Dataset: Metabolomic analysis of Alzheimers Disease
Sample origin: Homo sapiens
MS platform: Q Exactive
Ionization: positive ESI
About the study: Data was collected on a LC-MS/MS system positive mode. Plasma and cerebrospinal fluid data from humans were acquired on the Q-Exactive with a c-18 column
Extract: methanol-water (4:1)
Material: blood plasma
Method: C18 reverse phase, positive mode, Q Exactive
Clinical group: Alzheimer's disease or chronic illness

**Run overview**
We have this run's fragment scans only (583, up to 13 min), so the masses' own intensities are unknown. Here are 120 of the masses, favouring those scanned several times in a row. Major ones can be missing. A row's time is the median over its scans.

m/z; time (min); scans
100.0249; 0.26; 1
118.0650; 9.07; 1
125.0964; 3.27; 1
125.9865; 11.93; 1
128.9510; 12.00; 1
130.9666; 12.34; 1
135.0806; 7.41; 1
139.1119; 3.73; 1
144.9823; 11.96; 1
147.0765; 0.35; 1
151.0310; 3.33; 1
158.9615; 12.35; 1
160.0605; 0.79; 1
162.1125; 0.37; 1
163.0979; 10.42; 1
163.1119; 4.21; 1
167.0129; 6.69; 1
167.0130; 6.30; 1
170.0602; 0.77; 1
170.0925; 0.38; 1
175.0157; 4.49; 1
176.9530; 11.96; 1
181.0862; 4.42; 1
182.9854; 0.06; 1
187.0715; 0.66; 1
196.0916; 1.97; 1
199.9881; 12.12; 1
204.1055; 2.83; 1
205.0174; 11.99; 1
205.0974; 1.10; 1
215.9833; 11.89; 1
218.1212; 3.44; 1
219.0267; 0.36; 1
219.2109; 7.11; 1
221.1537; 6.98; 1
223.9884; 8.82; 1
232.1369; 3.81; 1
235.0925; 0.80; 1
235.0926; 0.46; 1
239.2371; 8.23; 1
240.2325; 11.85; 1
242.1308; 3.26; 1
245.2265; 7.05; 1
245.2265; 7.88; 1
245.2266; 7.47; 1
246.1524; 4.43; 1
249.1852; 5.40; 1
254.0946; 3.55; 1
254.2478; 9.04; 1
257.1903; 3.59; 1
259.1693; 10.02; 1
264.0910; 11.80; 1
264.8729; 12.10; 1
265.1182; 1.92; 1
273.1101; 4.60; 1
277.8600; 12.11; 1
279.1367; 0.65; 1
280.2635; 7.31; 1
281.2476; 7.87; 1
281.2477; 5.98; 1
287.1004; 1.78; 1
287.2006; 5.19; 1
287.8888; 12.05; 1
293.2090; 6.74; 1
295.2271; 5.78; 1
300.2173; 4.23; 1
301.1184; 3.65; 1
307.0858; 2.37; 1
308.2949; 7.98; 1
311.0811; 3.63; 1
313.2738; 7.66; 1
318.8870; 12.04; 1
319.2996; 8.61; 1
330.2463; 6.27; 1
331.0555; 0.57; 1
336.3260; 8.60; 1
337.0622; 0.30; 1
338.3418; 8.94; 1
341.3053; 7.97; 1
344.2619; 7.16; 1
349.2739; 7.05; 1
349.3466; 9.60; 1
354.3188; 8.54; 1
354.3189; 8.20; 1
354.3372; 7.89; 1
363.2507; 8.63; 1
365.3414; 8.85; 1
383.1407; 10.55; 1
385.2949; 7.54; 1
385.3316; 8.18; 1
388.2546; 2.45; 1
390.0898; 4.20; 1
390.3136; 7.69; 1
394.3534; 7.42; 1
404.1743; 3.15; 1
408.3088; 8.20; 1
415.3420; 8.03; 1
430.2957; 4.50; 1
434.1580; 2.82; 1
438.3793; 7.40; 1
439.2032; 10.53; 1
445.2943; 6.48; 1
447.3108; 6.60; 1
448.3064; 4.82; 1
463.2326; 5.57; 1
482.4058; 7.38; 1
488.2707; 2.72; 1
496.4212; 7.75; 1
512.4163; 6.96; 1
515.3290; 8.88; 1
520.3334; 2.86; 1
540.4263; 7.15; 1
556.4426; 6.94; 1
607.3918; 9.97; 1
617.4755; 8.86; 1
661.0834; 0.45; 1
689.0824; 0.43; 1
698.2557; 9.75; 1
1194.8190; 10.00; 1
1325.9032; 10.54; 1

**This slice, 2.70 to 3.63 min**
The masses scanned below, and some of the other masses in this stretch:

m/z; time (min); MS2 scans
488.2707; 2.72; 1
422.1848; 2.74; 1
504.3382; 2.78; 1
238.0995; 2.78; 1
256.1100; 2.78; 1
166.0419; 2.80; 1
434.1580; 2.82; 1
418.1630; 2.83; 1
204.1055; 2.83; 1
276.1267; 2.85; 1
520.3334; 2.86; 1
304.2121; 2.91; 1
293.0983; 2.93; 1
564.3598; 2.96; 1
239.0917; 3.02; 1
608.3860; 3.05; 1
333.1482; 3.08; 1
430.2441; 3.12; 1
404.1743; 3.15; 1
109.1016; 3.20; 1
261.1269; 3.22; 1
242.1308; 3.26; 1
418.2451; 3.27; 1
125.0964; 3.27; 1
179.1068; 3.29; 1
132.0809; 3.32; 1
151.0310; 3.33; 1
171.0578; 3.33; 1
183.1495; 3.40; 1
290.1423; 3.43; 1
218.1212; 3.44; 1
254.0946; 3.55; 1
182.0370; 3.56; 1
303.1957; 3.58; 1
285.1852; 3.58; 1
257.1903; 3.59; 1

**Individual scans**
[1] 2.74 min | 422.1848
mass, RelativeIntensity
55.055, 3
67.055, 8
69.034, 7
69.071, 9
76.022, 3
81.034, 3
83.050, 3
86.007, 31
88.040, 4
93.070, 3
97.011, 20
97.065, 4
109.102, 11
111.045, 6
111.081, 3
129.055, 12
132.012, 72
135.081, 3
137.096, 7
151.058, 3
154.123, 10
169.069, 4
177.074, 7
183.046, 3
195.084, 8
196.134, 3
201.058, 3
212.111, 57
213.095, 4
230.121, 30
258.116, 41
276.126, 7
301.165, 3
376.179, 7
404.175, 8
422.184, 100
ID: Neutral losses: H2O to 404.175. Small ions: 137.096 C9H13O+, 129.055 C6H9O3+, 109.102 C8H13+, 69.034 C4H5O+, 67.055 C5H7+.

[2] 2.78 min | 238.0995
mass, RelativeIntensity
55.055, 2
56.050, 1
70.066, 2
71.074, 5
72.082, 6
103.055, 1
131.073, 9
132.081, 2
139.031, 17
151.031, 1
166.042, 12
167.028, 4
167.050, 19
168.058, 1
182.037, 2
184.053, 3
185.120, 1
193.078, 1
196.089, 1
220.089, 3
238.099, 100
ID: Neutral losses: H2O to 220.089, C4H8 to 182.037. Fragments: 220.089 C13H15ClN+, 184.053 C9H11ClNO+, 182.037 C9H9ClNO+, 166.042 C9H9ClN+, 139.031 C8H8Cl+, 72.082 C4H10N+. [M+H-H2O]+ of C13H18ClNO2; best candidate, uncertain: Radafaxine, CC1NC(C)(C)COC1(O)c1cccc(Cl)c1. Class: Oxazinanes.
Ranked candidates for C13H18ClNO2 [M+H-H2O]+: Radafaxine, CC1NC(C)(C)COC1(O)c1cccc(Cl)c1: 0.67; hydroxybupropion, CC(NC(C)(C)CO)C(=O)c1cccc(Cl)c1: 0.23; other: 0.10

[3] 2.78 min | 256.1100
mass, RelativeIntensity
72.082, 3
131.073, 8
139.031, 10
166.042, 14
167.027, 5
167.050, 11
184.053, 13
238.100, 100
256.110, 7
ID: Elutes with scan 2, and the two masses fit one molecule, C13H18ClNO2, as [M+H-H2O]+ there and [M+H]+ here. [M+H]+, C13H18ClNO2, CC1NC(C)(C)COC1(O)c1cccc(Cl)c1, Radafaxine [level 2] The isomer hydroxybupropion (CC(NC(C)(C)CO)C(=O)c1cccc(Cl)c1) fits about as well.

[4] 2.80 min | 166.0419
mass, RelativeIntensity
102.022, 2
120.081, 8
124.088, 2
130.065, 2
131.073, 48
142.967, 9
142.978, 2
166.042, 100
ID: Ion formula probably C9H9ClN+. Possibly formed in the source.

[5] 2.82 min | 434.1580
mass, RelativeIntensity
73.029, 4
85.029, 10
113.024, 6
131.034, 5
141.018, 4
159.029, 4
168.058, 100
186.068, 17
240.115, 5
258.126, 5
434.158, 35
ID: Ion formula probably C19H29ClNO8+.

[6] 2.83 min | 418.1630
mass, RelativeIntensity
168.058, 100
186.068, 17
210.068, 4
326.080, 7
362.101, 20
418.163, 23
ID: Neutral losses: C4H8 to 362.101. Fragments: 362.101 C15H21ClNO7+, 210.068 C11H13ClNO+, 186.068 C9H13ClNO+, 168.058 C9H11ClN+. [M+H]+ of C19H28ClNO7; probably CC(NC(C)(C)C)C(OC1OC(C(=O)O)C(O)C(O)C1O)c1cccc(Cl)c1 or a near isomer. Class: Organooxygen compounds.

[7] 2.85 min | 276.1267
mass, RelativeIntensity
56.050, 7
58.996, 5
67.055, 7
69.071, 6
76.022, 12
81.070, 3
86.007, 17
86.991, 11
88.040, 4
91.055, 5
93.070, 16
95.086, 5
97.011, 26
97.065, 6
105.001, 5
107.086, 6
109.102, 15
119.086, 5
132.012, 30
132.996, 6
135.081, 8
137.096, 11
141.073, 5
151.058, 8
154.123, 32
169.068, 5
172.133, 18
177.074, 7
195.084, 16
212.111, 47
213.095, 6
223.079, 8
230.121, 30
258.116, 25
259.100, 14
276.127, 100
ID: Neutral losses: NH3 to 259.100, H2O to 258.116, CH2O2 to 230.121, CH2O2 + H2O to 212.111. Fragment formulas: 230.121 C11H20NO2S+, 212.111 C11H18NOS+, 154.123 C9H16NO+. [M+H]+ of C12H21NO4S; best candidate, uncertain: 2-(7-carboxyheptyl)-1,3-thiazolidine-4-carboxylic acid, O=C(O)CCCCCCCC1NC(C(=O)O)CS1.
Ranked candidates for C12H21NO4S [M+H]+: 2-(7-carboxyheptyl)-1,3-thiazolidine-4-carboxylic acid, O=C(O)CCCCCCCC1NC(C(=O)O)CS1: 0.68; other: 0.32

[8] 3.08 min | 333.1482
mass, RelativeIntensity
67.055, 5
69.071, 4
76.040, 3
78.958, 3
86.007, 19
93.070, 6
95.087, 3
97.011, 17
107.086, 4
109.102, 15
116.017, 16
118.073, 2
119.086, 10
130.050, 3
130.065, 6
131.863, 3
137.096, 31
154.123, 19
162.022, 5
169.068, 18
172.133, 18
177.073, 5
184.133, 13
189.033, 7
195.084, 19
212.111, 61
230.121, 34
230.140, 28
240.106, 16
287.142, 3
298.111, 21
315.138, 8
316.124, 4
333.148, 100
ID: Neutral losses: H2O to 315.138. Likely formula C14H24N2O5S ([M+H]+, ion C14H25N2O5S+). Class: Carboxylic acids and derivatives.
Ranked candidates for C14H24N2O5S [M+H]+: O=C(O)CCCCCCCC1NC(C(=O)NCC(=O)O)CS1 (in silico): 0.17; other: 0.83

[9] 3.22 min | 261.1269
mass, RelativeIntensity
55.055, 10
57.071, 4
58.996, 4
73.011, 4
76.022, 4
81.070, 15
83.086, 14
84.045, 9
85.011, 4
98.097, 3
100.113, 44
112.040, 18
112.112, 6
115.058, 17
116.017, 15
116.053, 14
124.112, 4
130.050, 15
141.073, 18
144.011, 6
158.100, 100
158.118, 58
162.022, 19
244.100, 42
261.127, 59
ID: Neutral losses: NH3 to 244.100. [M+H]+ of C11H20N2O3S; a weak lead is 2-[(2-pentyl-1,3-thiazolidine-4-carbonyl)amino]acetic acid, CCCCCC1NC(C(=O)NCC(=O)O)CS1 or something close to it. Class: Carboxylic acids and derivatives.

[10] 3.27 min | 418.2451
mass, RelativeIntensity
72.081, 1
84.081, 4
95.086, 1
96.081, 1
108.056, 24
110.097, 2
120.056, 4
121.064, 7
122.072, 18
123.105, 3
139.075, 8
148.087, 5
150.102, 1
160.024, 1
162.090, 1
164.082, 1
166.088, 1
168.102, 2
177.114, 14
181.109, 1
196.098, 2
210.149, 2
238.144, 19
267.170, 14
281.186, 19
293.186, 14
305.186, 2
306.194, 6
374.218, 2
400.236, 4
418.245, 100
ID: Neutral losses: H2O to 400.236. Fragments: 122.072 C6H8N3+, 108.056 C5H6N3+. Likely formula C21H31N5O4 ([M+H]+, ion C21H32N5O4+). Class: Diazinanes.
Ranked candidates for C21H31N5O4 [M+H]+: O=C1CC2(CCCC2)C(O)C(=O)N1CCCC[N+]1([O-])CCN(c2ncccn2)CC1 (in silico): 0.07; O=C1CC2(CCC(O)C2)CC(=O)N1CCCC[N+]1([O-])CCN(c2ncccn2)CC1 (in silico): 0.05; O=C1CC2(CCCC2)C(C(=O)NCCCC[N+]2([O-])CCN(c3ncccn3)CC2)O1 (in silico): 0.03; O=C1CC2(CCCC2O)CC(=O)N1CCCC[N+]1([O-])CCN(c2ncccn2)CC1 (in silico): 0.03; other: 0.82

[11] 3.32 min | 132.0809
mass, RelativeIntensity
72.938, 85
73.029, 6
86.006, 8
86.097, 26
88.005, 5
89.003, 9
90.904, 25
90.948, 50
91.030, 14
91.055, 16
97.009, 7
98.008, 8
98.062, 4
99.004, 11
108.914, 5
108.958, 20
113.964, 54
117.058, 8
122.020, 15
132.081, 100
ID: Ion formula probably C9H10N+. Some main peaks are unassigned, so the spectrum may be mixed.

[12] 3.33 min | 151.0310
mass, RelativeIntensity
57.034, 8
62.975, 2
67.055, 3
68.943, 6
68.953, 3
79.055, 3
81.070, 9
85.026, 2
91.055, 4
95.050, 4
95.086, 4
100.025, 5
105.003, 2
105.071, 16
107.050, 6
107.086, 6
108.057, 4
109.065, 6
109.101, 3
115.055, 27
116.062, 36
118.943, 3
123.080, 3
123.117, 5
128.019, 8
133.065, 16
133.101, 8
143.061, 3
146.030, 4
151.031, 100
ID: Neutral losses: HCl to 115.055. Ion formula probably C9H8Cl+. This spectrum alone may not be enough to confirm it.

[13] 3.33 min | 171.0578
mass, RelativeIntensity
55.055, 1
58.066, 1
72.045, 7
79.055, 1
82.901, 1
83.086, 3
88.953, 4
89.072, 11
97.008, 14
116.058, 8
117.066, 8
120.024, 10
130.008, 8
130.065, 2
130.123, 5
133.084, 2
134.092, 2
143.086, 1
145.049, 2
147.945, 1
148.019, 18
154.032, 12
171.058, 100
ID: Neutral losses: NH3 to 154.032. Small ions: 83.086 C6H11+, 79.055 C6H7+, 72.045 C3H6NO+.

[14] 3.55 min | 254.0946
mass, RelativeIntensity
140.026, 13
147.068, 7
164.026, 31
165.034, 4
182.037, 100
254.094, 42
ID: Fragment formulas: 182.037 C9H9ClNO+, 164.026 C9H7ClN+, 140.026 C7H7ClN+. Ion formula probably C13H17ClNO2+.

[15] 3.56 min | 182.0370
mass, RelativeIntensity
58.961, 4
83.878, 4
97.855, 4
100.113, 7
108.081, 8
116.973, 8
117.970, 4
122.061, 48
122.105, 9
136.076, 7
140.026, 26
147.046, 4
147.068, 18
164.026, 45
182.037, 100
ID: Neutral losses: H2O to 164.026, C2H2O to 140.026. Peaks explained: 164.026 C9H7ClN+, 122.061 C7H8NO+. Likely formula C9H8ClNO ([M+H]+, ion C9H9ClNO+).
Ranked candidates for C9H8ClNO [M+H]+: 2-chloro-7,8-dihydroquinolin-8-ol, OC1CC=Cc2ccc(Cl)nc21: 0.13; 7-chloro-2,3-dihydro-1H-quinolin-4-one, O=C1CCNc2cc(Cl)ccc21: 0.10; 8-chloro-2-methyl-4H-3,1-benzoxazine, CC1=Nc2c(Cl)cccc2CO1: 0.04; other: 0.73

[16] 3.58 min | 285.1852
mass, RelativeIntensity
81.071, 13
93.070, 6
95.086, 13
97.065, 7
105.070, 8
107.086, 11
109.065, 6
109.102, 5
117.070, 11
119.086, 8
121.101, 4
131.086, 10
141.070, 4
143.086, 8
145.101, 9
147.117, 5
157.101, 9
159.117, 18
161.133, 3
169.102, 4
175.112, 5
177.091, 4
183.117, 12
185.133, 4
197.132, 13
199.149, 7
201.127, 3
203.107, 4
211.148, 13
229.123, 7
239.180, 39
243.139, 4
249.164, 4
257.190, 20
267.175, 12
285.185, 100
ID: Assigned ions: 257.190 C18H25O+, 239.180 C18H23+, 211.148 C16H19+, 159.117 C12H15+. Composition C19H25O2+; not identified further.

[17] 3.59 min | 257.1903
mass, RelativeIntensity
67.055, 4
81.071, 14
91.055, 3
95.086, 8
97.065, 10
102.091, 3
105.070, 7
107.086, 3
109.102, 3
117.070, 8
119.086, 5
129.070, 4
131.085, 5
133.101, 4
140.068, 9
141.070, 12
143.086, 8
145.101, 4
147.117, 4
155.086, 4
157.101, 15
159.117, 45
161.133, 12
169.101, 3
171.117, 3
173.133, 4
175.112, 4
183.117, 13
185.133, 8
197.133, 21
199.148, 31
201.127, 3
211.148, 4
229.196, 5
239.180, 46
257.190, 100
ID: Composition C18H25O+; not identified further.
Ranked candidates: CC12CCC3=C4CCCCC4(O)CCC3C1CCC2=O as [M+H-H2O]+: 0.09; CC12CCC3=C4CCCC=C4CCC3C1CCC2=O as [M+H]+: 0.06; 19-Nordehydroepiandrosterone, CC12CCC3C4CCC(O)CC4=CCC3C1CCC2=O as [M+H-H2O]+: 0.05; other: 0.80

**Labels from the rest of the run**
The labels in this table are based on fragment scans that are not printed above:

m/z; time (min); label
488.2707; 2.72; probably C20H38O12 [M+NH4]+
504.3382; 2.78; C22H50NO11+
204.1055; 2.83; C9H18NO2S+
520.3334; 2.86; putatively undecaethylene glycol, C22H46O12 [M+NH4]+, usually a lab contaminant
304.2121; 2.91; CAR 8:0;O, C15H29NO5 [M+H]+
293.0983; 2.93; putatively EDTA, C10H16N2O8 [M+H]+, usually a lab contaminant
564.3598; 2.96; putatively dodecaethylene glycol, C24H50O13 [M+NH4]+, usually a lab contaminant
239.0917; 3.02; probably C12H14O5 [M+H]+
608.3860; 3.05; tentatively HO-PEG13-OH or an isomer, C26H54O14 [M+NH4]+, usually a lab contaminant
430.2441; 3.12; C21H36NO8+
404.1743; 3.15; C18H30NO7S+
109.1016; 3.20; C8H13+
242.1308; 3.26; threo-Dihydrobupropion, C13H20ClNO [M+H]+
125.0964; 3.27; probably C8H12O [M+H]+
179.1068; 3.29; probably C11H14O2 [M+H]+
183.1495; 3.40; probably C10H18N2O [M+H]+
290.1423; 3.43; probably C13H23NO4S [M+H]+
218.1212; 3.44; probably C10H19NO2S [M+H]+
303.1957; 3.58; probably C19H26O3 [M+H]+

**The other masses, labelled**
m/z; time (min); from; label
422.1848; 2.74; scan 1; unknown
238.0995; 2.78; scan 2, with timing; probably [M+H-H2O]+ of the molecule that gives 256.1100 (putatively Radafaxine or an isomer)
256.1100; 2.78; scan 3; putatively Radafaxine or an isomer, C13H18ClNO2 [M+H]+
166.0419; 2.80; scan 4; tentatively C9H9ClN+
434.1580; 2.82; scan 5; tentatively C19H29ClNO8+
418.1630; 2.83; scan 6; likely CC(NC(C)(C)C)C(OC1OC(C(=O)O)C(O)C(O)C1O)c1cccc(Cl)c1 or an isomer, C19H28ClNO7 [M+H]+
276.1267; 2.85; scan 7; tentatively 2-(7-carboxyheptyl)-1,3-thiazolidine-4-carboxylic acid, C12H21NO4S [M+H]+
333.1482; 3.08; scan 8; probably C14H24N2O5S [M+H]+
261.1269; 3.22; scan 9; tentatively 2-[(2-pentyl-1,3-thiazolidine-4-carbonyl)amino]acetic acid or an isomer, C11H20N2O3S [M+H]+
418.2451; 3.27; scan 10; probably C21H31N5O4 [M+H]+
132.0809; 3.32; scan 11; tentatively C9H10N+ (the spectrum may be mixed)
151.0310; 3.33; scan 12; tentatively C9H8Cl+
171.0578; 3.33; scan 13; unknown
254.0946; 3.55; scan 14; tentatively C13H17ClNO2+
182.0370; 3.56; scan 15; probably C9H8ClNO [M+H]+
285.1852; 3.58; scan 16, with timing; probably [M+H-H2O]+ of the molecule that gives 303.1957 (C19H26O3)
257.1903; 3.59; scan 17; C18H25O+

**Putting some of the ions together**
- At 2.78 min, 2 masses probably come from one molecule, putatively Radafaxine or an isomer (C13H18ClNO2): 256.1100 [M+H]+ and 238.0995 [M+H-H2O]+.
- At 3.58 min, 2 masses probably come from one molecule, C19H26O3: 303.1957 [M+H]+ and 285.1852 [M+H-H2O]+.